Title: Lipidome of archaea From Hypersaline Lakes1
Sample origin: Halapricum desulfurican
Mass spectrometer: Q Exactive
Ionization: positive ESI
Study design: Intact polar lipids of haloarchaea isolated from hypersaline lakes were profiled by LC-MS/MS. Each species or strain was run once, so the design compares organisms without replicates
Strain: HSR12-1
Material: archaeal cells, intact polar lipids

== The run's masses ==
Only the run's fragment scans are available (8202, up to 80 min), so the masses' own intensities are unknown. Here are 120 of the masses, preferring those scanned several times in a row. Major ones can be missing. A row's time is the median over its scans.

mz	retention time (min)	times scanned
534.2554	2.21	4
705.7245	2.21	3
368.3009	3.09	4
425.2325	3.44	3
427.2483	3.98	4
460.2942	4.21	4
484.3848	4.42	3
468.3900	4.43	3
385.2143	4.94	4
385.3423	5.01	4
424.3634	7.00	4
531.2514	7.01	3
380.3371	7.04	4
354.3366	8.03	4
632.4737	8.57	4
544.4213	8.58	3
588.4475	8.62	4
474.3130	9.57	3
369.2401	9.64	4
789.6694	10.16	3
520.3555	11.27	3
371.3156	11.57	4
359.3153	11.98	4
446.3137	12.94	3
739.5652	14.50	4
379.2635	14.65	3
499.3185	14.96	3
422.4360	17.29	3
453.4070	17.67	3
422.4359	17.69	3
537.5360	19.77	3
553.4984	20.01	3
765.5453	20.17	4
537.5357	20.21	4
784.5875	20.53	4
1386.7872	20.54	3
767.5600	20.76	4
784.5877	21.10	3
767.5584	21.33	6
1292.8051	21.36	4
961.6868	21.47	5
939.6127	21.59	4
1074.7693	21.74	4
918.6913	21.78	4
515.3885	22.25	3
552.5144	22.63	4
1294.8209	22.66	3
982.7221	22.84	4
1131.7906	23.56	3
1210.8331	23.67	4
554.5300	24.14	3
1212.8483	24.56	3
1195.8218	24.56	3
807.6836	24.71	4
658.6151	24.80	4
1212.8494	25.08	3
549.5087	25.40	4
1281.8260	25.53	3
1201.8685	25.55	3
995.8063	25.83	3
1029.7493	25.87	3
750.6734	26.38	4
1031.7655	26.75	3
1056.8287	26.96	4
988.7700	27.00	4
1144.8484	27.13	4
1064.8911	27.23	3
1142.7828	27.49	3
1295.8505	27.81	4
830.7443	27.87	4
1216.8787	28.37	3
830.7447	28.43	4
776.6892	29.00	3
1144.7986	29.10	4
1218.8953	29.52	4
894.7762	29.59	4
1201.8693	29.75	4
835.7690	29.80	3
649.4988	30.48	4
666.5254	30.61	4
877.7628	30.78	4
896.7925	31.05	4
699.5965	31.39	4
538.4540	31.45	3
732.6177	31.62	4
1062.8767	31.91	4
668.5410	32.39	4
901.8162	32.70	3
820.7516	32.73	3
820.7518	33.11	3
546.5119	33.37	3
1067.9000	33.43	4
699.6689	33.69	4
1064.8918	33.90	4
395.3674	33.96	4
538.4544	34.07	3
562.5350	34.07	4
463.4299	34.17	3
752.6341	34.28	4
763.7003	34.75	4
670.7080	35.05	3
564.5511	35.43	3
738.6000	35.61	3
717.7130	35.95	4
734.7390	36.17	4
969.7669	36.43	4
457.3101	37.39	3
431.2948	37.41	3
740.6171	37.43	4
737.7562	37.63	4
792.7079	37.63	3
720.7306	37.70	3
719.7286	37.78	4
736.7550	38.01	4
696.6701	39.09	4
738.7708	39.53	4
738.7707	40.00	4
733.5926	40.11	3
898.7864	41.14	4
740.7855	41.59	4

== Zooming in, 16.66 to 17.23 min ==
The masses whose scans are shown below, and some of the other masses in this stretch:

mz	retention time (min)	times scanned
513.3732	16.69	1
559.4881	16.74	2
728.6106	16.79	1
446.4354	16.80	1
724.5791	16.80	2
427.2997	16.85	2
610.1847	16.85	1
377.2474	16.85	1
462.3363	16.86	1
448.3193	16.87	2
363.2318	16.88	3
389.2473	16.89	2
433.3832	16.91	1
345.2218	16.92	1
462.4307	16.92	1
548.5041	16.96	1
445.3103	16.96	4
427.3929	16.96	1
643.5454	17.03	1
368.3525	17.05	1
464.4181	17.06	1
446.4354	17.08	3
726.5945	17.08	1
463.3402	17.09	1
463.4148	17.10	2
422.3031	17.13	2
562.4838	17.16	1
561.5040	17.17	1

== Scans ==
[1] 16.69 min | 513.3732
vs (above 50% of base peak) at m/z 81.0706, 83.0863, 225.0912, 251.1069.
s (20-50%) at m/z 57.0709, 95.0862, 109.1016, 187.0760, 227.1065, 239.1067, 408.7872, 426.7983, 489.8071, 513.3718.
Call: Tentatively CC(C)=CCCC(C)=CCCC(C)=CCCC(C)=CCCC(C)=CCC1=C(C)C(=O)c2ccccc2C1=O or a related isomer (C36H48O2, [M+H]+). Class: Prenol lipids.
Assigned peaks:
- 513.3718 = C36H49O2+ precursor
- 251.1069 = C17H15O2+
- 225.0912 = C15H13O2+
- 187.0760 = C12H11O2+
- 109.1016 = C8H13+
- 95.0862 = C7H11+
- 83.0863 = C6H11+
- 81.0706 = C6H9+
- 57.0709 = C4H9+
Candidates for C36H48O2 [M+H]+, with the chance of each:
- CC(C)=CCCC(C)=CCCC(C)=CCCC(C)=CCCC(C)=CCC1=C(C)C(=O)c2ccccc2C1=O (26%)
- something else (74%)

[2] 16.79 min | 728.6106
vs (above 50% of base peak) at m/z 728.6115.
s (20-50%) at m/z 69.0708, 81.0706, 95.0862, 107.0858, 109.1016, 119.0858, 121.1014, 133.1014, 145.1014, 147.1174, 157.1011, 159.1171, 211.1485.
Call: Fragments with one fitting formula: 159.1171 C12H15+, 147.1174 C11H15+, 145.1014 C11H13+, 133.1014 C10H13+, 121.1014 C9H13+, 119.0858 C9H11+, 109.1016 C8H13+, 107.0858 C8H11+, 95.0862 C7H11+, 81.0706 C6H9+. Formula: undetermined. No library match.

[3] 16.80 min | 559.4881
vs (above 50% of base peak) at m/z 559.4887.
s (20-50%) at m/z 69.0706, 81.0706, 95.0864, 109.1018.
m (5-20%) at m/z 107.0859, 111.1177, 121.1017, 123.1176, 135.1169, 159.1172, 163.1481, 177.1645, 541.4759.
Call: Best ion formula, uncertain: C40H63O+.
Assigned peaks:
- 559.4887 = C40H63O+ precursor
- 177.1645 = C13H21+
- 163.1481 = C12H19+
- 159.1172 = C12H15+
- 135.1169 = C10H15+
- 123.1176 = C9H15+
- 121.1017 = C9H13+
- 111.1177 = C8H15+
- 109.1018 = C8H13+
- 107.0859 = C8H11+
- 95.0864 = C7H11+
- 81.0706 = C6H9+
- 69.0706 = C5H9+

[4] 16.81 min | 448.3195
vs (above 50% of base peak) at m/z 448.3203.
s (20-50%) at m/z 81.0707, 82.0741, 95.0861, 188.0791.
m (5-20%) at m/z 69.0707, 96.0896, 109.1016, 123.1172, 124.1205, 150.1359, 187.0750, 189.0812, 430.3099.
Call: Precursor loses H2O to 430.3099. Fragments with one fitting formula: 123.1172 C9H15+, 109.1016 C8H13+, 95.0861 C7H11+, 81.0707 C6H9+. Formula: undetermined. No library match.

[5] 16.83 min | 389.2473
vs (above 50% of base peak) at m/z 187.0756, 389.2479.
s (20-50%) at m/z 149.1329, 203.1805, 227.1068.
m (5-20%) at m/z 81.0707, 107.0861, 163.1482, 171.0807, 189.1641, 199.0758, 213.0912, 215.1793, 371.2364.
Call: Fragments with one fitting formula: 149.1329 C11H17+, 107.0861 C8H11+, 81.0707 C6H9+. Formula: undetermined. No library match.

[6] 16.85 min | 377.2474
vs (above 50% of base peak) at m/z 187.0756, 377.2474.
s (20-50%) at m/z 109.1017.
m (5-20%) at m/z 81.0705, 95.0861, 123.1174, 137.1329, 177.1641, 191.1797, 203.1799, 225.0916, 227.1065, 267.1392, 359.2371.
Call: Ion C26H33O2+, likely [M+H]+ of C26H32O2; structure open. Class: Prenol lipids.
Assigned peaks:
- 377.2474 = C26H33O2+ precursor
- 267.1392 = C18H19O2+
- 225.0916 = C15H13O2+
- 203.1799 = C15H23+
- 191.1797 = C14H23+
- 187.0756 = C12H11O2+
- 177.1641 = C13H21+
- 137.1329 = C10H17+
- 123.1174 = C9H15+
- 109.1017 = C8H13+
- 95.0861 = C7H11+
- 81.0705 = C6H9+
Candidates for C26H32O2 [M+H]+, with the chance of each:
- CC(C)=CCCC(C)=CCCC(C)=CCC1=C(C)C(=O)c2ccccc2C1=O (26%)
- CC(C)=CCCC(C)=CCCC1(C)C=Cc2c(C)c(O)c3ccccc3c2O1 (8%)
- something else (66%)

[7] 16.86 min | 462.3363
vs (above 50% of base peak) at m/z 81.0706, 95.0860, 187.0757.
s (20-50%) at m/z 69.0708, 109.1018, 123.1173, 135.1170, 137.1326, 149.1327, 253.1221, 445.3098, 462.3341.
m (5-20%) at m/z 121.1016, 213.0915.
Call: Fragments with one fitting formula: 135.1170 C10H15+, 123.1173 C9H15+, 121.1016 C9H13+, 109.1018 C8H13+, 95.0860 C7H11+, 81.0706 C6H9+. Candidate ion formulas, none certain: C23H48N3O4S+ 0.15. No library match.

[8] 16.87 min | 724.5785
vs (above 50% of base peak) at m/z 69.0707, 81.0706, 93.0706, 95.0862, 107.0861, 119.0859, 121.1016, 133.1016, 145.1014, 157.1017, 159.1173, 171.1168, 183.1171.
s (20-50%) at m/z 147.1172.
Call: Fragments with one fitting formula: 159.1173 C12H15+, 157.1017 C12H13+, 147.1172 C11H15+, 145.1014 C11H13+, 133.1016 C10H13+, 121.1016 C9H13+, 119.0859 C9H11+, 107.0861 C8H11+, 95.0862 C7H11+, 93.0706 C7H9+, 81.0706 C6H9+, 69.0707 C5H9+. Formula: undetermined. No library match.

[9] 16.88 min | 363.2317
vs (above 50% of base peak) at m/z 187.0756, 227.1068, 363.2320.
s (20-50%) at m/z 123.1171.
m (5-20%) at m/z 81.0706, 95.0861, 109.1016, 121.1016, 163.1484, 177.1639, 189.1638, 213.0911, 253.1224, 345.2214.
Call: Best ion formula, uncertain: C25H31O2+.
Assigned peaks:
- 363.2320 = C25H31O2+ precursor
- 227.1068 = C15H15O2+
- 213.0911 = C14H13O2+
- 189.1638 = C14H21+
- 187.0756 = C12H11O2+
- 177.1639 = C13H21+
- 163.1484 = C12H19+
- 123.1171 = C9H15+
- 121.1016 = C9H13+
- 109.1016 = C8H13+
- 95.0861 = C7H11+
- 81.0706 = C6H9+
Candidates for C25H30O2 [M+H]+, with the chance of each:
- CC(C)=CCC(C)=CCCC(C)=CCC1=C(C)C(=O)c2ccccc2C1=O (6%)
- CC(C)=CCCC(C)=CCCC(C)=CCC1=CC(=O)c2ccccc2C1=O (4%)
- something else (90%)

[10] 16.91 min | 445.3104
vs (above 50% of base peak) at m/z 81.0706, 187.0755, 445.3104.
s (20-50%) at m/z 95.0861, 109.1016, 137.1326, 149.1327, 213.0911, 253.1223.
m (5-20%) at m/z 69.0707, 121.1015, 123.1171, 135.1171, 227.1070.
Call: [M+H]+ of C31H40O2; probably Menaquinone-4, CC(C)=CCCC(C)=CCCC(C)=CCCC(C)=CCC1=C(C)C(=O)c2ccccc2C1=O or a near isomer. Class: Prenol lipids.
Assigned peaks:
- 445.3104 = C31H41O2+ precursor
- 227.1070 = C15H15O2+
- 213.0911 = C14H13O2+
- 187.0755 = C12H11O2+
- 149.1327 = C11H17+
- 137.1326 = C10H17+
- 135.1171 = C10H15+
- 123.1171 = C9H15+
- 121.1015 = C9H13+
- 109.1016 = C8H13+
- 95.0861 = C7H11+
- 81.0706 = C6H9+
- 69.0707 = C5H9+
Candidates for C31H40O2 [M+H]+, with the chance of each:
- Menaquinone-4, CC(C)=CCCC(C)=CCCC(C)=CCCC(C)=CCC1=C(C)C(=O)c2ccccc2C1=O (25%)
- CC(C)=CCCC(C)=CCCC(C)=CCCC1(C)C=Cc2c(C)c(O)c3ccccc3c2O1 (4%)
- something else (71%)

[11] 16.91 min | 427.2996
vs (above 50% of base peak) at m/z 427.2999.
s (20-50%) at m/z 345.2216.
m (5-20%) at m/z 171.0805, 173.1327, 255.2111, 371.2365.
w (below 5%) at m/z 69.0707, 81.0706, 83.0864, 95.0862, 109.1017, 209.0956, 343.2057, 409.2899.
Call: Best ion formula, uncertain: C31H39O+. This ion alone may not settle the call.
Assigned peaks:
- 427.2999 = C31H39O+ precursor
- 409.2899 = C31H37+ (loss of H2O)
- 255.2111 = C19H27+
- 173.1327 = C13H17+
- 171.0805 = C12H11O+
- 109.1017 = C8H13+
- 95.0862 = C7H11+
- 83.0864 = C6H11+
- 81.0706 = C6H9+
- 69.0707 = C5H9+

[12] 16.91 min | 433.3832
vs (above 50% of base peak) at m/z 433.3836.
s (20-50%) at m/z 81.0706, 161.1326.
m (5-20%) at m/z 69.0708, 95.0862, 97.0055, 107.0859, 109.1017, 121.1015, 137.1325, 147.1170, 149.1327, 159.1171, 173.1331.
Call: Best ion formula, uncertain: C32H49+.
Assigned peaks:
- 433.3836 = C32H49+ precursor
- 173.1331 = C13H17+
- 161.1326 = C12H17+
- 159.1171 = C12H15+
- 149.1327 = C11H17+
- 147.1170 = C11H15+
- 137.1325 = C10H17+
- 121.1015 = C9H13+
- 109.1017 = C8H13+
- 107.0859 = C8H11+
- 95.0862 = C7H11+
- 81.0706 = C6H9+
- 69.0708 = C5H9+

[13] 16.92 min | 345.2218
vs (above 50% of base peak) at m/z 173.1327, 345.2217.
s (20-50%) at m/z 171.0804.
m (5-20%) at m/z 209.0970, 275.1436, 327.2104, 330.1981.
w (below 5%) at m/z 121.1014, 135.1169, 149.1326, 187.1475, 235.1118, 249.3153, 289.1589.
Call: Best ion formula, uncertain: C25H29O+.
Assigned peaks:
- 345.2217 = C25H29O+ precursor
- 275.1436 = C20H19O+ (loss of C5H10)
- 209.0970 = C15H13O+
- 173.1327 = C13H17+
- 171.0804 = C12H11O+
- 149.1326 = C11H17+
- 135.1169 = C10H15+
- 121.1014 = C9H13+
Candidates, with the chance of each:
- 22,27-dinor-zyggomphic acid b, CC1=CC(C)(C=CC=Cc2ccccc2)C(C)(C(=O)O)C2C(C)=CC(C)C12 as [M+H-H2O]+ (10%)
- CCCCc1ccc(C2CC=C(C#Cc3ccc(OC)cc3)CC2)cc1 as [M+H]+ (4%)
- O=C1C(=Cc2ccccc2)CCC1CC1CCCC(C2=CCCCC2)C1=O as [M+H-H2O]+ (4%)
- something else (82%)

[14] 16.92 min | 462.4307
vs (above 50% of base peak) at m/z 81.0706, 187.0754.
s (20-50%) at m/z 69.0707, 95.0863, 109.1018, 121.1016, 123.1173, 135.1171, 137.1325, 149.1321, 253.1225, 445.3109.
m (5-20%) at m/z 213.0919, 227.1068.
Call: Fragments with one fitting formula: 135.1171 C10H15+, 123.1173 C9H15+, 121.1016 C9H13+, 109.1018 C8H13+, 95.0863 C7H11+, 81.0706 C6H9+, 69.0707 C5H9+. Formula: undetermined. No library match.

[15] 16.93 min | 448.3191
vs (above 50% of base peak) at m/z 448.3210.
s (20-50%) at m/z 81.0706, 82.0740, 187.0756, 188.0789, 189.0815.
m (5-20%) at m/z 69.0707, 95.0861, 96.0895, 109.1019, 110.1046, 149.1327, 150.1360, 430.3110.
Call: Precursor loses H2O to 430.3110. Fragments with one fitting formula: 149.1327 C11H17+, 109.1019 C8H13+, 95.0861 C7H11+, 81.0706 C6H9+. Formula: undetermined. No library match.

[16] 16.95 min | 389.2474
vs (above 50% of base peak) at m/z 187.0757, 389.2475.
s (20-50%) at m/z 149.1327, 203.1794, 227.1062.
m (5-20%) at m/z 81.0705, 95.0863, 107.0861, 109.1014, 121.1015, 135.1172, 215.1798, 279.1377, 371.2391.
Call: Precursor loses H2O to 371.2391. Fragments with one fitting formula: 149.1327 C11H17+, 135.1172 C10H15+, 121.1015 C9H13+, 109.1014 C8H13+, 107.0861 C8H11+, 95.0863 C7H11+, 81.0705 C6H9+. Formula: undetermined. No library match.

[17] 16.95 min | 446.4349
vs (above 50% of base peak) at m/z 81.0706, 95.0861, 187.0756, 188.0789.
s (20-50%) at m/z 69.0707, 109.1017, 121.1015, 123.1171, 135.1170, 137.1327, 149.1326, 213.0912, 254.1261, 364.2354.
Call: Fragments with one fitting formula: 137.1327 C10H17+, 123.1171 C9H15+, 121.1015 C9H13+, 109.1017 C8H13+, 95.0861 C7H11+, 81.0706 C6H9+. Formula: undetermined. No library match.

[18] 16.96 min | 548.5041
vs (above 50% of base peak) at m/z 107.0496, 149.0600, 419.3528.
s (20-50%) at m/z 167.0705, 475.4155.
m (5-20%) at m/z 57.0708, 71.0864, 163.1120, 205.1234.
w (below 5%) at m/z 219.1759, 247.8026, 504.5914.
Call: [M+NH4]+ of C35H62O3; probably Irganox 1076, CCCCCCCCCCCCCCCCCCOC(=O)CCc1cc(C(C)(C)C)c(O)c(C(C)(C)C)c1 or a near isomer. Class: Fatty Acyls.
Assigned peaks:
- 475.4155 = C31H55O3+ (loss of C4H11N)
- 419.3528 = C27H47O3+
- 205.1234 = C13H17O2+
- 167.0705 = C9H11O3+
- 163.1120 = C11H15O+
- 149.0600 = C9H9O2+
- 107.0496 = C7H7O+
- 71.0864 = C5H11+
- 57.0708 = C4H9+

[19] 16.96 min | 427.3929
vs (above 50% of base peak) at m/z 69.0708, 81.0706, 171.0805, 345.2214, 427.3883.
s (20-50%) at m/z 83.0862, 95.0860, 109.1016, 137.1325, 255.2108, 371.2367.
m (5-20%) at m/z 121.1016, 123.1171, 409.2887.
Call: Best ion formula, uncertain: C30H51O+.
Assigned peaks:
- 137.1325 = C10H17+
- 123.1171 = C9H15+
- 121.1016 = C9H13+
- 109.1016 = C8H13+
- 95.0860 = C7H11+
- 83.0862 = C6H11+
- 81.0706 = C6H9+
- 69.0708 = C5H9+
Candidates for C30H50O [M+H]+, with the chance of each:
- Citrostadienol, CC=C(CCC(C)C1CCC2C3=CCC4C(C)C(O)CCC4(C)C3CCC21C)C(C)C (7%)
- obtusifoliol, C=C(CCC(C)C1CCC2(C)C3=C(CCC12C)C1(C)CCC(O)C(C)C1CC3)C(C)C (6%)
- something else (87%)

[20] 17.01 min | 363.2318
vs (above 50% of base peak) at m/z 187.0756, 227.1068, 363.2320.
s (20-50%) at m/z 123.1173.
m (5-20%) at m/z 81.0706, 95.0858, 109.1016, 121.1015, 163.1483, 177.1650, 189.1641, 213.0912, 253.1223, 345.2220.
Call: Best ion formula, uncertain: C25H31O2+.
Assigned peaks:
- 363.2320 = C25H31O2+ precursor
- 345.2220 = C25H29O+ (loss of H2O)
- 227.1068 = C15H15O2+
- 213.0912 = C14H13O2+
- 189.1641 = C14H21+
- 187.0756 = C12H11O2+
- 177.1650 = C13H21+
- 163.1483 = C12H19+
- 123.1173 = C9H15+
- 121.1015 = C9H13+
- 109.1016 = C8H13+
- 95.0858 = C7H11+
- 81.0706 = C6H9+
Candidates for C25H30O2 [M+H]+, with the chance of each:
- CC(C)=CCC(C)=CCCC(C)=CCC1=C(C)C(=O)c2ccccc2C1=O (7%)
- CC(C)=CCCC(C)=CCCC(C)=CCC1=CC(=O)c2ccccc2C1=O (4%)
- something else (89%)

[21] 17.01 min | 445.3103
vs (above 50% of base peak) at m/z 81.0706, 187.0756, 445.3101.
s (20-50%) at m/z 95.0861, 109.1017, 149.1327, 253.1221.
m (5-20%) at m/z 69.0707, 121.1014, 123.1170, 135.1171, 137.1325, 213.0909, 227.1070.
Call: [M+H]+ of C31H40O2; probably Menaquinone-4, CC(C)=CCCC(C)=CCCC(C)=CCCC(C)=CCC1=C(C)C(=O)c2ccccc2C1=O or a near isomer. Class: Prenol lipids.
Assigned peaks:
- 445.3101 = C31H41O2+ precursor
- 227.1070 = C15H15O2+
- 187.0756 = C12H11O2+
- 149.1327 = C11H17+
- 137.1325 = C10H17+
- 135.1171 = C10H15+
- 123.1170 = C9H15+
- 121.1014 = C9H13+
- 109.1017 = C8H13+
- 95.0861 = C7H11+
- 81.0706 = C6H9+
- 69.0707 = C5H9+
Candidates for C31H40O2 [M+H]+, with the chance of each:
- Menaquinone-4, CC(C)=CCCC(C)=CCCC(C)=CCCC(C)=CCC1=C(C)C(=O)c2ccccc2C1=O (25%)
- CC(C)=CCCC(C)=CCCC(C)=CCCC1(C)C=Cc2c(C)c(O)c3ccccc3c2O1 (4%)
- something else (71%)

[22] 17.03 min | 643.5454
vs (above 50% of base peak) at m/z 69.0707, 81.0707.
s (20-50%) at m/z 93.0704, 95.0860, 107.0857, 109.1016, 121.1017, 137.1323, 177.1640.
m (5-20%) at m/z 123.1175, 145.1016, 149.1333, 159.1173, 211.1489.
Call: Precursor ion composition C45H71O2+; no structure assigned.
Assigned peaks:
- 211.1489 = C16H19+
- 177.1640 = C13H21+
- 159.1173 = C12H15+
- 149.1333 = C11H17+
- 145.1016 = C11H13+
- 137.1323 = C10H17+
- 123.1175 = C9H15+
- 121.1017 = C9H13+
- 109.1016 = C8H13+
- 107.0857 = C8H11+
- 95.0860 = C7H11+
- 93.0704 = C7H9+
- 81.0707 = C6H9+
- 69.0707 = C5H9+

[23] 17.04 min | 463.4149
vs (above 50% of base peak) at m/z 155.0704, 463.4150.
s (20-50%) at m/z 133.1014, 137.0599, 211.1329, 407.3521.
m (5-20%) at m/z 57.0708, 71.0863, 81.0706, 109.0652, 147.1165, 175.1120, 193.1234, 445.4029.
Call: Composition C30H55O3+; not identified further.
Assigned peaks:
- 463.4150 = C30H55O3+ precursor
- 211.1329 = C12H19O3+
- 193.1234 = C12H17O2+
- 175.1120 = C12H15O+
- 155.0704 = C8H11O3+
- 137.0599 = C8H9O2+
- 133.1014 = C10H13+
- 109.0652 = C7H9O+
- 81.0706 = C6H9+
- 71.0863 = C5H11+
- 57.0708 = C4H9+

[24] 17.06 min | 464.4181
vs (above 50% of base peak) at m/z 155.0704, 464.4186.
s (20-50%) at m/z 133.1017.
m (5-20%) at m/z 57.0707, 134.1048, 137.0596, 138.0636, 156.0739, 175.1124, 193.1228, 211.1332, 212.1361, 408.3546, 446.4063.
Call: Best ion formula, uncertain: C30H55O3+. What was isolated is the M+1 isotope of that ion.

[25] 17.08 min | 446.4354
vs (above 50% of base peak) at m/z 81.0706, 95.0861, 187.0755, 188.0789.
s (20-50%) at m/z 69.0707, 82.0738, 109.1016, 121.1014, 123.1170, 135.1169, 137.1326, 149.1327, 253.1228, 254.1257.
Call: Fragments with one fitting formula: 149.1327 C11H17+, 123.1170 C9H15+, 121.1014 C9H13+, 109.1016 C8H13+, 95.0861 C7H11+, 81.0706 C6H9+. Formula: undetermined. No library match.

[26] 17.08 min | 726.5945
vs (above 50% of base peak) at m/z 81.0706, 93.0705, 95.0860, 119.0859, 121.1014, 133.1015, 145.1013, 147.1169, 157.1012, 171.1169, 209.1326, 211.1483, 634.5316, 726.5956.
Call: Fragments with one fitting formula: 133.1015 C10H13+, 121.1014 C9H13+, 119.0859 C9H11+, 95.0860 C7H11+, 93.0705 C7H9+, 81.0706 C6H9+. Formula: undetermined. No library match.

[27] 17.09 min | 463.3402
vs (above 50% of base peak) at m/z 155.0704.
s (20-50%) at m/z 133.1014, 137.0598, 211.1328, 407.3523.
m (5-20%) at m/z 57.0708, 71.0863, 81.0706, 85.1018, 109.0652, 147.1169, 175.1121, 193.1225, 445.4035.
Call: Fragments with one fitting formula: 133.1014 C10H13+, 109.0652 C7H9O+, 85.1018 C6H13+, 81.0706 C6H9+, 71.0863 C5H11+. Formula: undetermined. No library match.

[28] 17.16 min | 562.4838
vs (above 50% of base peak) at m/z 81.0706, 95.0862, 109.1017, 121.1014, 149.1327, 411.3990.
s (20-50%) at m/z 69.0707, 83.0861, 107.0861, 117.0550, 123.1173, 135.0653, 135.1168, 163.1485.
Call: Candidate ion formulas, none certain: C35H64NO4+ 0.74. Assuming C35H64NO4+: assigned ions: 163.1485 C12H19+, 149.1327 C11H17+, 135.1168 C10H15+, 135.0653 C5H11O4+, 123.1173 C9H15+, 121.1014 C9H13+, 117.0550 C5H9O3+, 109.1017 C8H13+, 107.0861 C8H11+, 95.0862 C7H11+, 83.0861 C6H11+, 81.0706 C6H9+, 69.0707 C5H9+. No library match.

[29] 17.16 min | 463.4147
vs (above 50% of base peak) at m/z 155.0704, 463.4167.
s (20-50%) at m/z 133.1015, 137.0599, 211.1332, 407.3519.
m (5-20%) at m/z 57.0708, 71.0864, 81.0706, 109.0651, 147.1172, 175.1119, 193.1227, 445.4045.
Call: Composition C30H55O3+; not identified further.
Assigned peaks:
- 463.4167 = C30H55O3+ precursor
- 211.1332 = C12H19O3+
- 193.1227 = C12H17O2+
- 175.1119 = C12H15O+
- 155.0704 = C8H11O3+
- 147.1172 = C11H15+
- 137.0599 = C8H9O2+
- 133.1015 = C10H13+
- 109.0651 = C7H9O+
- 81.0706 = C6H9+
- 71.0864 = C5H11+
- 57.0708 = C4H9+

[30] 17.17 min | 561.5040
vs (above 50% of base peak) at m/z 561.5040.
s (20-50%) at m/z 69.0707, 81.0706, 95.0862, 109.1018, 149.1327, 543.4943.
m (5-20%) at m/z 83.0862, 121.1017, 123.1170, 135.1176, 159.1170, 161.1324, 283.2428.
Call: Best ion formula, uncertain: C40H65O+.
Assigned peaks:
- 561.5040 = C40H65O+ precursor
- 543.4943 = C40H63+ (loss of H2O)
- 283.2428 = C21H31+
- 161.1324 = C12H17+
- 159.1170 = C12H15+
- 149.1327 = C11H17+
- 135.1176 = C10H15+
- 123.1170 = C9H15+
- 121.1017 = C9H13+
- 109.1018 = C8H13+
- 95.0862 = C7H11+
- 83.0862 = C6H11+
- 81.0706 = C6H9+
- 69.0707 = C5H9+
Candidates, with the chance of each:
- CC(C)=CCCC(C)=CCCC(C)=CCCC(C)=CC=CC=C(C)CCC=C(C)CCC1=C(C)CCC(O)C1(C)C as [M+H]+ (7%)
- CC(=CCO)CCC=C(C)CCC=C(C)CCC=C(C)CCC=C(C)CCC=C(C)CCC=C(C)CCC1OC1(C)C as [M+H-H2O]+ (4%)
- something else (89%)

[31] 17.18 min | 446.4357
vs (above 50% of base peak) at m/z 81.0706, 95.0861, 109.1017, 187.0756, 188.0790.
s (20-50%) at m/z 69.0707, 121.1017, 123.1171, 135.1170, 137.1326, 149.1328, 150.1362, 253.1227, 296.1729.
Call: Fragments with one fitting formula: 149.1328 C11H17+, 135.1170 C10H15+, 123.1171 C9H15+, 121.1017 C9H13+, 109.1017 C8H13+, 95.0861 C7H11+, 81.0706 C6H9+. Formula: undetermined. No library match.

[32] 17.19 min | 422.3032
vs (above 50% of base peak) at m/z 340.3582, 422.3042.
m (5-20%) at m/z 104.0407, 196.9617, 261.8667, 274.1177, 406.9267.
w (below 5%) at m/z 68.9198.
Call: Best ion formula, uncertain: C23H45KNO3+. This ion alone may not settle the call.

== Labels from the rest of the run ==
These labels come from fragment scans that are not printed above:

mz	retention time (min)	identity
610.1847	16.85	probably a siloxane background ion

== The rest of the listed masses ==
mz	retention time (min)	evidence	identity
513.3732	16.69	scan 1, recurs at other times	tentatively CC(C)=CCCC(C)=CCCC(C)=CCCC(C)=CCCC(C)=CCC1=C(C)C(=O)c2ccccc2C1=O or an isomer, C36H48O2 [M+H]+ (perhaps background, or a peak's tail)
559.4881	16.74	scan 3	tentatively C40H63O+
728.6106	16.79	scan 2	not assigned
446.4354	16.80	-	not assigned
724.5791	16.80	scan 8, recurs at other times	not assigned (perhaps background, or a peak's tail)
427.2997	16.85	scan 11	tentatively C31H39O+
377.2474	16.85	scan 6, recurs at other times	probably C26H32O2 [M+H]+ (perhaps background, or a peak's tail)
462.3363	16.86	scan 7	not assigned
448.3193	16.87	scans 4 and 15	not assigned
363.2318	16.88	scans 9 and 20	tentatively C25H31O2+
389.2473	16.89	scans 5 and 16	not assigned
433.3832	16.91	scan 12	tentatively C32H49+
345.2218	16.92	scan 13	tentatively C25H29O+
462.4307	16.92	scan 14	not assigned
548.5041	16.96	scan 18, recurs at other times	likely Irganox 1076 or an isomer, C35H62O3 [M+NH4]+, usually a lab contaminant (perhaps background, or a peak's tail)
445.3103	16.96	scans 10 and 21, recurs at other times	likely Menaquinone-4 or an isomer, C31H40O2 [M+H]+ (perhaps background, or a peak's tail)
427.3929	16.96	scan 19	tentatively C30H51O+
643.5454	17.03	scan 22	C45H71O2+
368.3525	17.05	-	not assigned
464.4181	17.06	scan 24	perhaps an isotope peak of C30H55O3+
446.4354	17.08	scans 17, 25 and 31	not assigned
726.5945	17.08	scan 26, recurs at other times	not assigned (perhaps background, or a peak's tail)
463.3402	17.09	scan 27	not assigned
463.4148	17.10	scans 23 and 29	C30H55O3+
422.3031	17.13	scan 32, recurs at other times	tentatively C23H45KNO3+ (perhaps background, or a peak's tail)
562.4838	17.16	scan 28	not assigned
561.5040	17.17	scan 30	tentatively C40H65O+